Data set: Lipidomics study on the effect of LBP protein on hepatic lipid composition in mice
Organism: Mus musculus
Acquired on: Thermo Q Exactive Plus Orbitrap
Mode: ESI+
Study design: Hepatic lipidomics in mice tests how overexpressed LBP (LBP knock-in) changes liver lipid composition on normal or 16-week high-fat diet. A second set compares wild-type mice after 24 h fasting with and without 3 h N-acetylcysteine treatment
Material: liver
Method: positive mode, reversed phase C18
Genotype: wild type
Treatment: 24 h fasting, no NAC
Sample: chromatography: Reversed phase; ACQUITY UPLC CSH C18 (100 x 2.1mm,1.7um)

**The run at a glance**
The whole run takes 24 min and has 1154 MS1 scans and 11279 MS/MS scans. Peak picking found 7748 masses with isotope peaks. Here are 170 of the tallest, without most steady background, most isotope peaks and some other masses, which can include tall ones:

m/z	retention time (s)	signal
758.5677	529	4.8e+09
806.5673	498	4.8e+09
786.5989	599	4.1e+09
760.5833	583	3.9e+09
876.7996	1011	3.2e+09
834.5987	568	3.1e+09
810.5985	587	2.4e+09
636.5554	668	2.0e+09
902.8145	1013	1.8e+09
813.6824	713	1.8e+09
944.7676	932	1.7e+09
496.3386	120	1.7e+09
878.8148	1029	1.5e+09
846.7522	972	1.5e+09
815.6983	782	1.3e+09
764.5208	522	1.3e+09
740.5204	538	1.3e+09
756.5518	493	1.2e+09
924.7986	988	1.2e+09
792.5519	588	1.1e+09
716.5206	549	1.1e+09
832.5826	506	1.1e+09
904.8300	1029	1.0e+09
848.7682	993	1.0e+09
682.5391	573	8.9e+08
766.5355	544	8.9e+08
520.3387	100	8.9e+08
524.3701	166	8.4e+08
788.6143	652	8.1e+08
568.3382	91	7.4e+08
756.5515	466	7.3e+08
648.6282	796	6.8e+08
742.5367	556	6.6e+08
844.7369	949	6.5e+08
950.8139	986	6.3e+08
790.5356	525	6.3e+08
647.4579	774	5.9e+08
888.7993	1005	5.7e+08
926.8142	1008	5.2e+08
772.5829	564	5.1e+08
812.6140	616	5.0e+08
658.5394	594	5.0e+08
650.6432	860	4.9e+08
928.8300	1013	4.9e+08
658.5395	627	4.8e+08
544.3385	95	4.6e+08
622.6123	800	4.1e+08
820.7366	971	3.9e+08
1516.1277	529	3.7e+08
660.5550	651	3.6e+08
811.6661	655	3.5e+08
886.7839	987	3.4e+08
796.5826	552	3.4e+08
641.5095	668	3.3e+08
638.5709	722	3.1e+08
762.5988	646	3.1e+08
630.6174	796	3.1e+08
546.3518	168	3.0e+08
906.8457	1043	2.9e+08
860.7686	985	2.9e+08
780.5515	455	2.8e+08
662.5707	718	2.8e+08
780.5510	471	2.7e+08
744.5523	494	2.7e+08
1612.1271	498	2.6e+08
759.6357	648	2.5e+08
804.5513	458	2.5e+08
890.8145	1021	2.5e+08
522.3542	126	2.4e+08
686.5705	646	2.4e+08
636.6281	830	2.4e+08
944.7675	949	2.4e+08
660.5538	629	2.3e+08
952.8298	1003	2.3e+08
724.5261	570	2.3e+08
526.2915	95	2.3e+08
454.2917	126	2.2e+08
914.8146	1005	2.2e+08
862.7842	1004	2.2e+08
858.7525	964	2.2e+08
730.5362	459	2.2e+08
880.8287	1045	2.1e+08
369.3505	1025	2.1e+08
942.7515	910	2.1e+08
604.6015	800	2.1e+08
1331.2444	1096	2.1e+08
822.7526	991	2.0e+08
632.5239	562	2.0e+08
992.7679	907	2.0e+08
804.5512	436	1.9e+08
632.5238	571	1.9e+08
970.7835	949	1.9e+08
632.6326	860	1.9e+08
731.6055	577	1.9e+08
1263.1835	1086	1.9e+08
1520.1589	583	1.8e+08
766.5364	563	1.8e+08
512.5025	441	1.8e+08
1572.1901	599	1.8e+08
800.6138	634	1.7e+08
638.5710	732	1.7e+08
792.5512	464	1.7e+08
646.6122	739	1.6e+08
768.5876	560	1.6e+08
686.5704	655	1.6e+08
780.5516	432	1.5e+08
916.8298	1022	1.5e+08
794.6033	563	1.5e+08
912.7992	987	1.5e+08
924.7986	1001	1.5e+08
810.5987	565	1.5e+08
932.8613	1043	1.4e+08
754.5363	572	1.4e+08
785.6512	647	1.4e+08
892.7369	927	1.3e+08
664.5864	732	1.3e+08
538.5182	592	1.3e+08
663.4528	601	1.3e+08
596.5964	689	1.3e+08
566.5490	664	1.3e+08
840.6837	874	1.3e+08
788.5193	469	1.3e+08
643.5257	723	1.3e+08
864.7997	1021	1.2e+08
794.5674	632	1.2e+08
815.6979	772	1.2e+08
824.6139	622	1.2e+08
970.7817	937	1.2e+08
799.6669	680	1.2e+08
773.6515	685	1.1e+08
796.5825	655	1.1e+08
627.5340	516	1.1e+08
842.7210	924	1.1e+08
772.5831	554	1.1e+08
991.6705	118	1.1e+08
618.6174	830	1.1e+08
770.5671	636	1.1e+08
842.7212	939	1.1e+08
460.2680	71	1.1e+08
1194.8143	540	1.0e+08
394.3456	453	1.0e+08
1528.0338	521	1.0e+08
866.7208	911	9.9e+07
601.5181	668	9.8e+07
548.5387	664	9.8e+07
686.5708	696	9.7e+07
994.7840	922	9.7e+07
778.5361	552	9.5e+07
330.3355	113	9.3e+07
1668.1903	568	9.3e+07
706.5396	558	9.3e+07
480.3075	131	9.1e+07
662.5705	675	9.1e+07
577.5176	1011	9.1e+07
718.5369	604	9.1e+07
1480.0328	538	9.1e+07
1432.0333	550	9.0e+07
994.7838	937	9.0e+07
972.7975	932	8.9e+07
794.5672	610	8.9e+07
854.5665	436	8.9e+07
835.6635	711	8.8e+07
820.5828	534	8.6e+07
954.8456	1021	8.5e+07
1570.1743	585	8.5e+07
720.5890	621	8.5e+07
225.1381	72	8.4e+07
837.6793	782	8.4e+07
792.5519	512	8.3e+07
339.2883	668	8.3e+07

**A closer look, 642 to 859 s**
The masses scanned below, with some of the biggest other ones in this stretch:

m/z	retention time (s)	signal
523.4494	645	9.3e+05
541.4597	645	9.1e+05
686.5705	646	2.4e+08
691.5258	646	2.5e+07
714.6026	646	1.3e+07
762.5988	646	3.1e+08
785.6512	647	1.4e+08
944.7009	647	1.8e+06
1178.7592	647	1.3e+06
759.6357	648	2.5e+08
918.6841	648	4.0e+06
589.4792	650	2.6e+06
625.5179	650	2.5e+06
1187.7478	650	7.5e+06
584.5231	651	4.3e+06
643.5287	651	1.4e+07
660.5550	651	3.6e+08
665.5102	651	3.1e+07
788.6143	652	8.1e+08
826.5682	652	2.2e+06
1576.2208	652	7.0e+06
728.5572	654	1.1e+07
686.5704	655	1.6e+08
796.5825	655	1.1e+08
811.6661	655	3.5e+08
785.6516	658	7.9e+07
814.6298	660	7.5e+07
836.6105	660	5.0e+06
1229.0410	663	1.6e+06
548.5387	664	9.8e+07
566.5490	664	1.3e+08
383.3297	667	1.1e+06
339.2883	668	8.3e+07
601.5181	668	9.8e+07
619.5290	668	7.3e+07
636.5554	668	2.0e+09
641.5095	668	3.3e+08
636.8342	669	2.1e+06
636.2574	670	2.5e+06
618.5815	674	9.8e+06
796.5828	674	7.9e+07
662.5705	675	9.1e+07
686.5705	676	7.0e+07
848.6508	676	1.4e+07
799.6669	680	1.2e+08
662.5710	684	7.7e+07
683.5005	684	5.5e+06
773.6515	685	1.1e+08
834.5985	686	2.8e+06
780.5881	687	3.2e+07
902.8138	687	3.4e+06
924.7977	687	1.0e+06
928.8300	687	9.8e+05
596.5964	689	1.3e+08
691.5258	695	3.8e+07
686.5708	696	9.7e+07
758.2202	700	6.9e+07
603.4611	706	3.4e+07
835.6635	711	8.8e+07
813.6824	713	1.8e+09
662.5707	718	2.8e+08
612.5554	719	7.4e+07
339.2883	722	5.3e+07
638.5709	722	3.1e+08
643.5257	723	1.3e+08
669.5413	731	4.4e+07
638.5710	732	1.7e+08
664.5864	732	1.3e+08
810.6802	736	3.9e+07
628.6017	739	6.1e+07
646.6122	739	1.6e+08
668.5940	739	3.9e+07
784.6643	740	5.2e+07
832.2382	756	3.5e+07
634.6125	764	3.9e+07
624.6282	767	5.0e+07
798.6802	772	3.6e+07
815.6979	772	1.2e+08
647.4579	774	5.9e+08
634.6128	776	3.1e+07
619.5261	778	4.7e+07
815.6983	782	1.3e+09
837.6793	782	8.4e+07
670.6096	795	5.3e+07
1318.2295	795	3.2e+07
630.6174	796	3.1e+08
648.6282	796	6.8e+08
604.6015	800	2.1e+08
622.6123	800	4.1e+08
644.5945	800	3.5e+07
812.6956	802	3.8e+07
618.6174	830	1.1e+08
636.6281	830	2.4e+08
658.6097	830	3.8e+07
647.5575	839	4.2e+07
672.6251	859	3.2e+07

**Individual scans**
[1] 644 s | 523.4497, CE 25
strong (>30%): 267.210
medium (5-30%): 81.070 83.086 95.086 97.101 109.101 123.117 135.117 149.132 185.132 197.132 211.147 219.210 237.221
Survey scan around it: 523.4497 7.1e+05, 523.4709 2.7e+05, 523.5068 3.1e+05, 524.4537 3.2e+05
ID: Composition C36H59O2+; not identified further. This scan alone may not settle the call.
Fragment ions: 81.070: C6H9+; 83.086: C6H11+; 95.086: C7H11+; 97.101: C7H13+; 109.101: C8H13+; 123.117: C9H15+; 135.117: C10H15+; 149.132: C11H17+; 185.132: C14H17+; 197.132: C15H17+; 211.147: C16H19+; 219.210: C16H27+; 237.221: C16H29O+; 267.210: C20H27+

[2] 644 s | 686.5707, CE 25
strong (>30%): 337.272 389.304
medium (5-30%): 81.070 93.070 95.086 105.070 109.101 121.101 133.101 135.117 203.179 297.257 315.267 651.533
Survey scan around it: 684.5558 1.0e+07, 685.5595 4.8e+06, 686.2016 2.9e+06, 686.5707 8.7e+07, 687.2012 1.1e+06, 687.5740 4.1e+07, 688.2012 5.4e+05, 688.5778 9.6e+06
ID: [M+NH4]+ of DG 18:2_22:4, C43H72O5 (rule-based lipid annotation). Double-bond positions are not determined.
Fragment ions: 81.070: C6H9+; 93.070: C7H9+; 95.086: C7H11+; 105.070: C8H9+; 109.101: C8H13+; 121.101: C9H13+; 133.101: C10H13+; 135.117: C10H15+; 651.533: C43H71O4+ (H2O + NH3 lost)

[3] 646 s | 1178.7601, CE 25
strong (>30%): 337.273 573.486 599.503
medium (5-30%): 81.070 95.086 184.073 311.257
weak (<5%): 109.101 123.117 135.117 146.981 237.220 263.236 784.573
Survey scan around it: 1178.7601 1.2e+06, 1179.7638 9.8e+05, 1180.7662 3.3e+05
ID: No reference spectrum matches. No confident formula. Fragments with one fitting formula: 95.086 C7H11+, 81.070 C6H9+.

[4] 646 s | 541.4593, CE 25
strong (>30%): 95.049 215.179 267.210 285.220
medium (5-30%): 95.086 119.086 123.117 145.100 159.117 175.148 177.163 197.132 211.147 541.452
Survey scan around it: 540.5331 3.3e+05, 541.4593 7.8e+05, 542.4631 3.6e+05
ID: Composition C36H61O3+; not identified further.
Fragment ions: 95.049: C6H7O+; 95.086: C7H11+; 119.086: C9H11+; 123.117: C9H15+; 145.100: C11H13+; 159.117: C12H15+; 175.148: C13H19+; 177.163: C13H21+; 215.179: C16H23+; 267.210: C20H27+
Chance of each structure for C36H60O3 [M+H]+: 10% CCCCCCCCCCCCCCCC(=O)OCC=C(C)C=CC=C(C)C=CC12OC1(C)CCCC2(C)C; 90% something else

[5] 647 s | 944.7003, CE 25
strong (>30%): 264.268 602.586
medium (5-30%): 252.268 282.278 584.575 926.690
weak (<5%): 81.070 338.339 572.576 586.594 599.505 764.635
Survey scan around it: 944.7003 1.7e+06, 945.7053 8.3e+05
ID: Tentatively the lipid Hex2Cer 40:2;O2 (C52H97NO13, [M+H]+).
Fragment ions: 264.268: C18H34N+; 282.278: C18H36NO+; 602.586: C40H76NO2+; 926.690: C52H96NO12+ (H2O lost)

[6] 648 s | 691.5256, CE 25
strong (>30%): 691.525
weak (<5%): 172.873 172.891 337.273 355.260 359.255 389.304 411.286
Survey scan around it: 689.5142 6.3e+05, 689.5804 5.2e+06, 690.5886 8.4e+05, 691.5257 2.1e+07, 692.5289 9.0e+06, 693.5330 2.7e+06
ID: Comes out with scan 2, and the two masses fit one molecule, C43H72O5, as [M+NH4]+ there and [M+Na]+ here. So this ion is probably C43H72NaO5+.
Fragment ions: 355.260: C22H36NaO2+; 389.304: C23H42NaO3+; 411.286: C25H40NaO3+; 691.525: precursor

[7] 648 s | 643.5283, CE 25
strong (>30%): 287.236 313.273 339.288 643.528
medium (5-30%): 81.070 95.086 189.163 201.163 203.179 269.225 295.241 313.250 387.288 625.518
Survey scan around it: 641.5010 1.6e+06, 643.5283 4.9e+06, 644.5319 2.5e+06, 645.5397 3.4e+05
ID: Composition C41H71O5+; not identified further. Class: Glycerolipids.
Fragment ions: 81.070: C6H9+; 95.086: C7H11+; 189.163: C14H21+; 201.163: C15H21+; 203.179: C15H23+; 313.273: C19H37O3+; 625.518: C41H69O4+ (H2O lost); 643.528: precursor

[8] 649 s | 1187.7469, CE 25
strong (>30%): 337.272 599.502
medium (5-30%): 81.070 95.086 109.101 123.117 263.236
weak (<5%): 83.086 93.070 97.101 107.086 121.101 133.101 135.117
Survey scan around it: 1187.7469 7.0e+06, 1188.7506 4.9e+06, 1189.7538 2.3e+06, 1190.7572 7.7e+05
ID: Ion formula probably C63H113O16P2+.

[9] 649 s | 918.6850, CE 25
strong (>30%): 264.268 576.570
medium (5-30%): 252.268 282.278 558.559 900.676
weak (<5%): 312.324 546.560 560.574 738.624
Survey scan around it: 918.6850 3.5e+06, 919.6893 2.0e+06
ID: Composition C50H96NO13+; not identified further.

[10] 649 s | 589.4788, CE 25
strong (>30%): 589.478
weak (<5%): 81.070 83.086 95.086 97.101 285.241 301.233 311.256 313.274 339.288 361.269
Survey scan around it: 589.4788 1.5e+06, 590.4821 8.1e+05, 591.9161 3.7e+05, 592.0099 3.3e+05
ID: Ion formula probably C35H66NaO5+.
Fragment ions: 81.070: C6H9+; 83.086: C6H11+; 95.086: C7H11+; 97.101: C7H13+; 311.256: C17H36NaO3+; 313.274: C19H37O3+; 589.478: precursor

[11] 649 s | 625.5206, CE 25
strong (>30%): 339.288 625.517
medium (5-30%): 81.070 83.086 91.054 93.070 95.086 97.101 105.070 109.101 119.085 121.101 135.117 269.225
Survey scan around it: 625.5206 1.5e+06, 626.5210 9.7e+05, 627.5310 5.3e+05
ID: Composition C41H69O4+; not identified further. Class: Glycerolipids.
Fragment ions: 81.070: C6H9+; 83.086: C6H11+; 91.054: C7H7+; 93.070: C7H9+; 95.086: C7H11+; 97.101: C7H13+; 105.070: C8H9+; 109.101: C8H13+; 119.085: C9H11+; 121.101: C9H13+; 135.117: C10H15+; 625.517: precursor

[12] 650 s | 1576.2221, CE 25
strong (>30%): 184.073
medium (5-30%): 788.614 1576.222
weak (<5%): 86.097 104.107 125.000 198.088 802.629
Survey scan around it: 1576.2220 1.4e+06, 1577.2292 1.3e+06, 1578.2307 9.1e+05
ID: Likely the lipid PC 36:1 (C44H86NO8P, [2M+H]+). This ion alone may not settle the call.
Fragment ions: 184.073: C5H15NO4P+; 1576.222: precursor

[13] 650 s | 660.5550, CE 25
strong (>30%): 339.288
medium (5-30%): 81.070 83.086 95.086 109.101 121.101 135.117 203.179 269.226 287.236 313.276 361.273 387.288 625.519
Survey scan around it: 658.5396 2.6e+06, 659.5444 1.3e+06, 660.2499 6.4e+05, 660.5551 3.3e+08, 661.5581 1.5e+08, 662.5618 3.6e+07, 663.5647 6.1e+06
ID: Comes out with scan 7, and the two masses fit one molecule, C41H70O5, as [M+H]+ there and [M+NH4]+ here. That would make the ion C41H74NO5+.

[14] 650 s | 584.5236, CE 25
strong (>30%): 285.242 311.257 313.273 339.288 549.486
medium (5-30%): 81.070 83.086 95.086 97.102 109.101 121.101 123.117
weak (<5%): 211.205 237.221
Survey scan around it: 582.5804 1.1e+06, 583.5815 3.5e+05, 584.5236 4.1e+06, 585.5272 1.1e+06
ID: [M+NH4]+ of DG 32:1, C35H66O5 (rule-based lipid annotation). Only the total of carbons and double bonds is known.
Fragment ions: 81.070: C6H9+; 83.086: C6H11+; 95.086: C7H11+; 97.102: C7H13+; 109.101: C8H13+; 121.101: C9H13+; 123.117: C9H15+; 285.242: C17H33O3+; 339.288: C21H39O3+; 549.486: C35H65O4+ (H2O + NH3 lost)

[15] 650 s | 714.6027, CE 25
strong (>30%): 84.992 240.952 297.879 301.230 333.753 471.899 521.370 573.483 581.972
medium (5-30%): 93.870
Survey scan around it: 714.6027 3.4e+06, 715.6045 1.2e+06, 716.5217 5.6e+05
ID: Ion formula probably C45H80NO5+. This scan alone may not settle the call. Some main peaks are unassigned, so the spectrum may be mixed.

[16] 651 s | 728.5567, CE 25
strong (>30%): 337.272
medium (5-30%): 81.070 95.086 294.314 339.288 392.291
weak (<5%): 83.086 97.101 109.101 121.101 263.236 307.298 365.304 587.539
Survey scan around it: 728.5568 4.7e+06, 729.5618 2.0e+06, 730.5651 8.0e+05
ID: Composition C41H79NO7P+; not identified further.

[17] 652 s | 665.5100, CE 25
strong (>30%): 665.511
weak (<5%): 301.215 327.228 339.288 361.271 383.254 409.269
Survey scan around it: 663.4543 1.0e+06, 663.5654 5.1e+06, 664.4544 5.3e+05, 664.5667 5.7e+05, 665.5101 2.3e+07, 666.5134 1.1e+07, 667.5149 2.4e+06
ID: Appears at about the same time as scan 7, and the two masses fit one molecule, C41H70O5, as [M+H]+ there and [M+Na]+ here. That would make the ion C41H70NaO5+.

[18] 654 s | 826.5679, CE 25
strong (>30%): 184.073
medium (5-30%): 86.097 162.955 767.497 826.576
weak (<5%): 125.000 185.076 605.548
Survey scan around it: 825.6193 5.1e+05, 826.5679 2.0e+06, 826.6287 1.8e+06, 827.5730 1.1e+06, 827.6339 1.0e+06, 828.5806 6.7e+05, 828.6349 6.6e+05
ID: Elutes with scan 12, and the two masses fit one molecule, C44H86NO8P, as [2M+H]+ there and [M+K]+ here. Without that clue: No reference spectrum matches. No confident formula. Losses from the precursor: C3H9N to 767.497. Fragments with one fitting formula: 86.097 C5H12N+.

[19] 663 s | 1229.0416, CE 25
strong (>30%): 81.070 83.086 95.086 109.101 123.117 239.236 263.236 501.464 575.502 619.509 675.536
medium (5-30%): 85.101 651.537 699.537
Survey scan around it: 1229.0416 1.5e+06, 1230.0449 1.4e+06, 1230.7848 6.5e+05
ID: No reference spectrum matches. No confident formula. Fragments with one fitting formula: 123.117 C9H15+, 109.101 C8H13+, 95.086 C7H11+, 85.101 C6H13+, 83.086 C6H11+, 81.070 C6H9+.

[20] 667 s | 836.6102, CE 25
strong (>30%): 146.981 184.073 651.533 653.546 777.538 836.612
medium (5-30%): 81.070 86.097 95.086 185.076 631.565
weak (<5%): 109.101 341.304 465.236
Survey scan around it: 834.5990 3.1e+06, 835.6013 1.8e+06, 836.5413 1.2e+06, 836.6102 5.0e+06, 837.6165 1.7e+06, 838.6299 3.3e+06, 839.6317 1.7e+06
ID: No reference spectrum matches. No confident formula. Losses from the precursor: C3H9N to 777.538. Fragments with one fitting formula: 95.086 C7H11+, 86.097 C5H12N+, 81.070 C6H9+.

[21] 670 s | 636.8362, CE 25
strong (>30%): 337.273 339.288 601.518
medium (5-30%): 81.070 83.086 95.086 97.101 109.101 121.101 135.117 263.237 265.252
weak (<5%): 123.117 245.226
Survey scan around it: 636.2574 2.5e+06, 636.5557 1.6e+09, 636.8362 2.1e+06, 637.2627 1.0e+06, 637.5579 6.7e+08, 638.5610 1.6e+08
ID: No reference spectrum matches. No confident formula. Fragments with one fitting formula: 135.117 C10H15+, 121.101 C9H13+, 109.101 C8H13+, 97.101 C7H13+, 95.086 C7H11+, 83.086 C6H11+, 81.070 C6H9+. The spectrum may be mixed.

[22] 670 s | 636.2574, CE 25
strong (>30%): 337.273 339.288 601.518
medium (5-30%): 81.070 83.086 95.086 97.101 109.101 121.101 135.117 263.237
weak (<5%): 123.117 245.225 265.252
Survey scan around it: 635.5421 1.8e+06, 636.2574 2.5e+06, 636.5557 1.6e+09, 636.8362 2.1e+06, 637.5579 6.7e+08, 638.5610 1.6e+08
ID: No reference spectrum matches. No confident formula. Fragments with one fitting formula: 135.117 C10H15+, 121.101 C9H13+, 109.101 C8H13+, 97.101 C7H13+, 95.086 C7H11+, 83.086 C6H11+, 81.070 C6H9+. The spectrum may be mixed.

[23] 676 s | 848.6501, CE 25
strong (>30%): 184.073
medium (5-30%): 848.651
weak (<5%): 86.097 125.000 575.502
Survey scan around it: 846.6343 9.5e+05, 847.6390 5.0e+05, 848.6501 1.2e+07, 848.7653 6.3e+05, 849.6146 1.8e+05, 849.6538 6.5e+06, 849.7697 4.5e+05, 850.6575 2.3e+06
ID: Likely formula C50H90NO7P ([M+H]+, ion C50H91NO7P+). Class: Glycerophospholipids.
Fragment ions: 86.097: C5H12N+; 184.073: C5H15NO4P+; 848.651: precursor

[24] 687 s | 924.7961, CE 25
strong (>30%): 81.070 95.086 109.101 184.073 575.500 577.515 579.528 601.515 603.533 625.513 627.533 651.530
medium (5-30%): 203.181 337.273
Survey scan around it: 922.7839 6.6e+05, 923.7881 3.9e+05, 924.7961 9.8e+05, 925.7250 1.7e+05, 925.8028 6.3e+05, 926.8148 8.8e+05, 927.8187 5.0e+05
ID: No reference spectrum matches. No confident formula. Fragments with one fitting formula: 109.101 C8H13+, 95.086 C7H11+, 81.070 C6H9+.

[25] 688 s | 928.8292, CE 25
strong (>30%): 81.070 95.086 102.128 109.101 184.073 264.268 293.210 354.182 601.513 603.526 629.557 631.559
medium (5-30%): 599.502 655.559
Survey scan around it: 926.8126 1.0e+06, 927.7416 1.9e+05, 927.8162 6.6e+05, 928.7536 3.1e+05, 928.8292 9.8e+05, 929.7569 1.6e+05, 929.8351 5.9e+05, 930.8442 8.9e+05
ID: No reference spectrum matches. No confident formula. Fragments with one fitting formula: 109.101 C8H13+, 102.128 C6H16N+, 95.086 C7H11+, 81.070 C6H9+.

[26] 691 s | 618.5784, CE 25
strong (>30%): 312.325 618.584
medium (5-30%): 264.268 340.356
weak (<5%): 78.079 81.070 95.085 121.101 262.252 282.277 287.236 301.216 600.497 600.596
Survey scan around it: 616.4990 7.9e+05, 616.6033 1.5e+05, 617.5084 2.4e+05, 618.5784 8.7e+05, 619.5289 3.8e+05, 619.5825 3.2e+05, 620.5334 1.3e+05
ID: Composition C38H77NNaO3+; not identified further. This ion alone may not settle the call.
Fragment ions: 262.252: C16H33NNa+; 264.268: C16H35NNa+; 312.325: C20H42NO+; 340.356: C22H46NO+; 618.584: precursor

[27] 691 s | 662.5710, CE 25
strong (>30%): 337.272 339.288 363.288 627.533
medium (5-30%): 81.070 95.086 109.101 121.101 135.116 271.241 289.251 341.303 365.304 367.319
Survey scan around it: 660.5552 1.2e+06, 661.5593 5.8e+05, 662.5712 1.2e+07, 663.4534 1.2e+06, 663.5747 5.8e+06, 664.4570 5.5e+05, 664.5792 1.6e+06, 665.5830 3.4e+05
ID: Lipid: DG 38:4 (C41H72O5, [M+NH4]+).
Fragment ions: 81.070: C6H9+; 95.086: C7H11+; 109.101: C8H13+; 121.101: C9H13+; 135.116: C10H15+; 627.533: C41H71O4+ (H2O + NH3 lost)

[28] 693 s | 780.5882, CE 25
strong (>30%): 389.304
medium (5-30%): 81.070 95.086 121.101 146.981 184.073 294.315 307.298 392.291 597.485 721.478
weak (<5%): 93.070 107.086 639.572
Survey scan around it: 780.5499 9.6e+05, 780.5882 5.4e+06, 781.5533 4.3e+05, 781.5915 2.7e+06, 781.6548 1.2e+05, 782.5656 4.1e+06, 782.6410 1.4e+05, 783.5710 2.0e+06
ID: Composition C45H83NO7P+; not identified further. Class: Glycerophospholipids.
Fragment ions: 81.070: C6H9+; 93.070: C7H9+; 95.086: C7H11+; 107.086: C8H11+; 121.101: C9H13+; 184.073: C5H15NO4P+; 389.304: C25H41O3+; 392.291: C20H43NO4P+; 597.485: C32H70O7P+

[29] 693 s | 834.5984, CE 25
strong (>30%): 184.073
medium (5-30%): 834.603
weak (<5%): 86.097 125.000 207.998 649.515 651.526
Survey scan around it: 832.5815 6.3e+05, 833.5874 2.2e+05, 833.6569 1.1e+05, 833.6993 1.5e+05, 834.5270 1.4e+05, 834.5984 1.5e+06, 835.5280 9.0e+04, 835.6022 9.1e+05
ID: Lipid: PC 40:6 (C48H84NO8P, [M+H]+).
Fragment ions: 86.097: C5H12N+; 184.073: C5H15NO4P+; 834.603: precursor

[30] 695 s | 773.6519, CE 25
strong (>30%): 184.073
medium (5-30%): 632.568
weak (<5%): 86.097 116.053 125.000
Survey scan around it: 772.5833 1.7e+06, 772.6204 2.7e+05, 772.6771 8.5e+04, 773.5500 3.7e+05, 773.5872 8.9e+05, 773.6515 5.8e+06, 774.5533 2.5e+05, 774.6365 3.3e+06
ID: SM 39:1;O2, C44H89N2O6P, [M+H]+; sphingomyelin by its class-specific fragments.
Fragment ions: 86.097: C5H12N+; 184.073: C5H15NO4P+

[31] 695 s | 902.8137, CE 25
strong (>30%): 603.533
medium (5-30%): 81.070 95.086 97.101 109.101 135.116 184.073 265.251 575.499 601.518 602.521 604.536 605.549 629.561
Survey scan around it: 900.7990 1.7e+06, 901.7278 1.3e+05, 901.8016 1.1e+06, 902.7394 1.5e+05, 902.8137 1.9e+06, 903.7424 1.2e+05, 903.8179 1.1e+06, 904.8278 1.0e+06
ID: triacylglycerol; TG 54:3; C57H104O6; [M+NH4]+.
Fragment ions: 81.070: C6H9+; 95.086: C7H11+; 97.101: C7H13+; 109.101: C8H13+; 135.116: C10H15+; 601.518: C39H69O4+; 603.533: C39H71O4+; 605.549: C39H73O4+

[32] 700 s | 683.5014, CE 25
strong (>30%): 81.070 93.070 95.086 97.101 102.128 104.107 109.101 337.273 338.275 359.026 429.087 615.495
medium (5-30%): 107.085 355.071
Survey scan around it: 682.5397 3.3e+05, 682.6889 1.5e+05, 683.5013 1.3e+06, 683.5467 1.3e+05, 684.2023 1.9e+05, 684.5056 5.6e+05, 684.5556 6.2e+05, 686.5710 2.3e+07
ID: Elutes with scan 27, and together they fit one molecule, C41H72O5, as [M+NH4]+ there and [M+K]+ here. The ion is then C41H72KO5+.

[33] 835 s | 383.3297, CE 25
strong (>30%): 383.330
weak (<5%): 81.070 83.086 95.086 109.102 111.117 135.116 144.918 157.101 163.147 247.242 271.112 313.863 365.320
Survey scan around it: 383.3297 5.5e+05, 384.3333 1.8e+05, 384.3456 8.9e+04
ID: Composition C27H43O+; not identified further.
Fragment ions: 81.070: C6H9+; 83.086: C6H11+; 95.086: C7H11+; 109.102: C8H13+; 111.117: C8H15+; 135.116: C10H15+; 157.101: C12H13+; 247.242: C18H31+; 365.320: C27H41+ (H2O lost); 383.330: precursor

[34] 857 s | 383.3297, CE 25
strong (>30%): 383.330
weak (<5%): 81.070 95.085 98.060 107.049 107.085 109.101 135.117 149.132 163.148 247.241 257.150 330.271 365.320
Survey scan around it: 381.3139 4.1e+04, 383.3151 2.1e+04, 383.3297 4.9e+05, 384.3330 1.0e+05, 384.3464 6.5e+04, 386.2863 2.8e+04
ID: Likely formula C27H42O ([M+H]+, ion C27H43O+). Class: Steroids and steroid derivatives.
Fragment ions: 81.070: C6H9+; 95.085: C7H11+; 107.049: C7H7O+; 107.085: C8H11+; 109.101: C8H13+; 135.117: C10H15+; 149.132: C11H17+; 163.148: C12H19+; 365.320: C27H41+ (H2O lost); 383.330: precursor
Chance of each structure: 51% 3,5-cholestadien-7-one, CC(C)CCCC(C)C1CCC2C3C(=O)C=C4C=CCCC4(C)C3CCC12C as [M+H]+; 13% CC(C)CCCC(C)C1CCC2C3=CC=C4CC(=O)CCC4(C)C3CCC21C as [M+H]+; 4% 7-Oxocholesterol, CC(C)CCCC(C)C1CCC2C3C(=O)C=C4CC(O)CCC4(C)C3CCC12C as [M+H-H2O]+; 4% CC(C)CCCC(C)C1CCC2C3C(C=O)=C4C=CCCC4(C)C3CCC12C as [M+H]+; 28% something else

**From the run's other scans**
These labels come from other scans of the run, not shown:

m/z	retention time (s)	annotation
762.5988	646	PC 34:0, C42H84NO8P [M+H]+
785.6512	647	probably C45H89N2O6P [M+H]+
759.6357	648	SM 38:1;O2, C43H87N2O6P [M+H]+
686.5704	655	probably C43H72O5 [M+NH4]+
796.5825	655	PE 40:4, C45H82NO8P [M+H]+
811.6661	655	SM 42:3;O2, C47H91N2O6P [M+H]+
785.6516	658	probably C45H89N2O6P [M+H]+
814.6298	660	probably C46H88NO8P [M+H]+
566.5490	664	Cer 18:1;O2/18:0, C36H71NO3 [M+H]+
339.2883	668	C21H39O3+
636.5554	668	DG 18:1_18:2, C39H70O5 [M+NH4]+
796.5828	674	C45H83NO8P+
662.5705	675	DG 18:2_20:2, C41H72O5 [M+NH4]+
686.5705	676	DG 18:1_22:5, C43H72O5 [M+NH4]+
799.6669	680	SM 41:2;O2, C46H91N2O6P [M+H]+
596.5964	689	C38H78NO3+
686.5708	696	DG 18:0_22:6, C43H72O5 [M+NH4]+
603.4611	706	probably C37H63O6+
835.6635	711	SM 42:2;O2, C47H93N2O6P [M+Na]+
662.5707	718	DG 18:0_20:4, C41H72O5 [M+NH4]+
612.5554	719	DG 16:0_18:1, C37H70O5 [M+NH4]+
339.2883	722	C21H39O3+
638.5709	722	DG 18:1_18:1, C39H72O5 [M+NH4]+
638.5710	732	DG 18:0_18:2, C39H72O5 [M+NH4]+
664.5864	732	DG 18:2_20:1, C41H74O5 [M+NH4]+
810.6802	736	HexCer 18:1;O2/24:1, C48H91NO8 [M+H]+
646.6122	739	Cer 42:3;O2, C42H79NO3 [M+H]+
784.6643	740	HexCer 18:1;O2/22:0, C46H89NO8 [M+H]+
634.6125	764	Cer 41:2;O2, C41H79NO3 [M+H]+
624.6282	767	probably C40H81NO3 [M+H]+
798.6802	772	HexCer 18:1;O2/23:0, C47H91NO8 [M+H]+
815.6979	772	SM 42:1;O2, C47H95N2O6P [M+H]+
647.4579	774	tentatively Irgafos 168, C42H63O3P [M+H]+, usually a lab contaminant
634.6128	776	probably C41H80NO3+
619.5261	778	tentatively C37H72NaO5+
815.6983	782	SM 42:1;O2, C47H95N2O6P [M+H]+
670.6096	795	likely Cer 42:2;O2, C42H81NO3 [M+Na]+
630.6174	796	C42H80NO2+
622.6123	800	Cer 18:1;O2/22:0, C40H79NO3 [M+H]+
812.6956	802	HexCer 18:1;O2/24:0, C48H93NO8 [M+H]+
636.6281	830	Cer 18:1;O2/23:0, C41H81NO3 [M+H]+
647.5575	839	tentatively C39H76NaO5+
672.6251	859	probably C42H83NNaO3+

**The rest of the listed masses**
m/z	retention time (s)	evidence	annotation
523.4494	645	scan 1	probably C36H59O2+
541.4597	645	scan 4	C36H61O3+
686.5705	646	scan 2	DG 18:2_22:4, C43H72O5 [M+NH4]+
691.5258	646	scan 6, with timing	probably [M+Na]+ of the molecule that gives 686.5705 (DG 18:2_22:4)
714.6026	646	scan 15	tentatively C45H80NO5+ (the spectrum may be mixed)
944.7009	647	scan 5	tentatively Hex2Cer 40:2;O2, C52H97NO13 [M+H]+
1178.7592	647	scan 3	unknown
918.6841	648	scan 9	probably C50H96NO13+
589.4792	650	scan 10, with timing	probably [M+Na]+ of the molecule that gives 584.5231 (DG 32:1)
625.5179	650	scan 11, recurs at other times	C41H69O4+ (perhaps background, or a peak's tail)
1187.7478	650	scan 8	tentatively C63H113O16P2+
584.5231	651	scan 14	DG 32:1, C35H66O5 [M+NH4]+
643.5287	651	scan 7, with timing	probably [M+H]+ of the molecule that gives 660.5550 (C41H70O5)
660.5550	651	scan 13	probably C41H74NO5+, which with 643.5287 and 665.5102 fits [M+NH4]+ of C41H70O5
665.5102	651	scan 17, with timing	probably [M+Na]+ of the molecule that gives 660.5550 (C41H70O5)
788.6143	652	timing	probably [M+H]+ of the molecule that gives 1576.2208 (likely PC 36:1)
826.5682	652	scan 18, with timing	probably [M+K]+ of the molecule that gives 1576.2208 (likely PC 36:1)
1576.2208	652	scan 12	likely PC 36:1, C44H86NO8P [2M+H]+
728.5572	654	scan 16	probably C41H79NO7P+
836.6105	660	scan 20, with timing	probably [M+Na]+ of the molecule that gives 814.6298 (C46H88NO8P)
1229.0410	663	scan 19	unknown
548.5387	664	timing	probably [M+H-H2O]+ of the molecule that gives 566.5490 (Cer 18:1;O2/18:0)
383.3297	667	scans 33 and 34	probably C27H42O [M+H]+
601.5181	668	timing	probably [M+H-H2O]+ of the molecule that gives 636.5554 (DG 18:1_18:2)
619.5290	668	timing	probably [M+H]+ of the molecule that gives 636.5554 (DG 18:1_18:2)
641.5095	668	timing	probably [M+Na]+ of the molecule that gives 636.5554 (DG 18:1_18:2)
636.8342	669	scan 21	unknown
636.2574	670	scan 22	unknown
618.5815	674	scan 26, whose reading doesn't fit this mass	unknown
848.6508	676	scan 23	probably C50H90NO7P [M+H]+
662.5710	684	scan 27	DG 38:4, C41H72O5 [M+NH4]+
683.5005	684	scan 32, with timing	probably [M+K]+ of the molecule that gives 662.5710 (DG 38:4)
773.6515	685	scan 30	SM 39:1;O2, C44H89N2O6P [M+H]+
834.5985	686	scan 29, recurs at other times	PC 40:6, C48H84NO8P [M+H]+ (perhaps background, or a peak's tail)
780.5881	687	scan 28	C45H83NO7P+
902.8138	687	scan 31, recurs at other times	TG 54:3, C57H104O6 [M+NH4]+ (perhaps background, or a peak's tail)
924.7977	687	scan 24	unknown
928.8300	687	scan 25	unknown
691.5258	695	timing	probably [M+Na]+ of the molecule that gives 686.5708 (DG 18:0_22:6)
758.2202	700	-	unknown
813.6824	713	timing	probably [M+H]+ of the molecule that gives 835.6635 (SM 42:2;O2)
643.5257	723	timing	probably [M+Na]+ of the molecule that gives 638.5709 (DG 18:1_18:1)
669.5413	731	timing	probably [M+Na]+ of the molecule that gives 664.5864 (DG 18:2_20:1)
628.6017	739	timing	probably [M+H-H2O]+ of the molecule that gives 646.6122 (Cer 42:3;O2)
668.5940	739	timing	probably [M+Na]+ of the molecule that gives 646.6122 (Cer 42:3;O2)
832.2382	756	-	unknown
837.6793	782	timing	probably [M+Na]+ of the molecule that gives 815.6983 (SM 42:1;O2)
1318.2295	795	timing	probably [2M+Na]+ of the molecule that gives 670.6096 (likely Cer 42:2;O2)
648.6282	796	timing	probably [M+H]+ of the molecule that gives 670.6096 (likely Cer 42:2;O2)
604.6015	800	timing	probably [M+H-H2O]+ of the molecule that gives 622.6123 (Cer 18:1;O2/22:0)
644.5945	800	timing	probably [M+Na]+ of the molecule that gives 622.6123 (Cer 18:1;O2/22:0)
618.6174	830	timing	probably [M+H-H2O]+ of the molecule that gives 636.6281 (Cer 18:1;O2/23:0)
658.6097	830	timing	probably [M+Na]+ of the molecule that gives 636.6281 (Cer 18:1;O2/23:0)

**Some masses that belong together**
- At 646 s, 2 masses probably come from one molecule, DG 18:2_22:4 (C43H72O5): 686.5705 [M+NH4]+ and 691.5258 [M+Na]+.
- At 651 s, 2 masses probably come from one molecule, DG 32:1 (C35H66O5): 584.5231 [M+NH4]+ and 589.4792 [M+Na]+.
- At 651 s, 3 masses probably come from one molecule, C41H70O5: 660.5550 [M+NH4]+, 643.5287 [M+H]+ and 665.5102 [M+Na]+.
- At 652 s, 3 masses probably come from one molecule, likely PC 36:1 (C44H86NO8P): 1576.2208 [2M+H]+, 788.6143 [M+H]+ and 826.5682 [M+K]+.
- At 660 s, 2 masses probably come from one molecule, C46H88NO8P: 814.6298 [M+H]+ and 836.6105 [M+Na]+.
- At 664 s, 2 masses probably come from one molecule, Cer 18:1;O2/18:0 (C36H71NO3): 566.5490 [M+H]+ and 548.5387 [M+H-H2O]+.
- At 668 s, 4 masses probably come from one molecule, DG 18:1_18:2 (C39H70O5): 636.5554 [M+NH4]+, 619.5290 [M+H]+, 641.5095 [M+Na]+ and 601.5181 [M+H-H2O]+.
- At 684 s, 2 masses probably come from one molecule, DG 38:4 (C41H72O5): 662.5710 [M+NH4]+ and 683.5005 [M+K]+.
- At 696 s, 2 masses probably come from one molecule, DG 18:0_22:6 (C43H72O5): 686.5708 [M+NH4]+ and 691.5258 [M+Na]+.
- At 711 s, 2 masses probably come from one molecule, SM 42:2;O2 (C47H93N2O6P): 835.6635 [M+Na]+ and 813.6824 [M+H]+.
- At 722 s, 2 masses probably come from one molecule, DG 18:1_18:1 (C39H72O5): 638.5709 [M+NH4]+ and 643.5257 [M+Na]+.
- At 732 s, 2 masses probably come from one molecule, DG 18:2_20:1 (C41H74O5): 664.5864 [M+NH4]+ and 669.5413 [M+Na]+.
- At 739 s, 3 masses probably come from one molecule, Cer 42:3;O2 (C42H79NO3): 646.6122 [M+H]+, 668.5940 [M+Na]+ and 628.6017 [M+H-H2O]+.
- At 782 s, 2 masses probably come from one molecule, SM 42:1;O2 (C47H95N2O6P): 815.6983 [M+H]+ and 837.6793 [M+Na]+.
- At 795 s, 3 masses probably come from one molecule, likely Cer 42:2;O2 (C42H81NO3): 670.6096 [M+Na]+, 648.6282 [M+H]+ and 1318.2295 [2M+Na]+.
- At 800 s, 3 masses probably come from one molecule, Cer 18:1;O2/22:0 (C40H79NO3): 622.6123 [M+H]+, 644.5945 [M+Na]+ and 604.6015 [M+H-H2O]+.
- At 830 s, 3 masses probably come from one molecule, Cer 18:1;O2/23:0 (C41H81NO3): 636.6281 [M+H]+, 658.6097 [M+Na]+ and 618.6174 [M+H-H2O]+.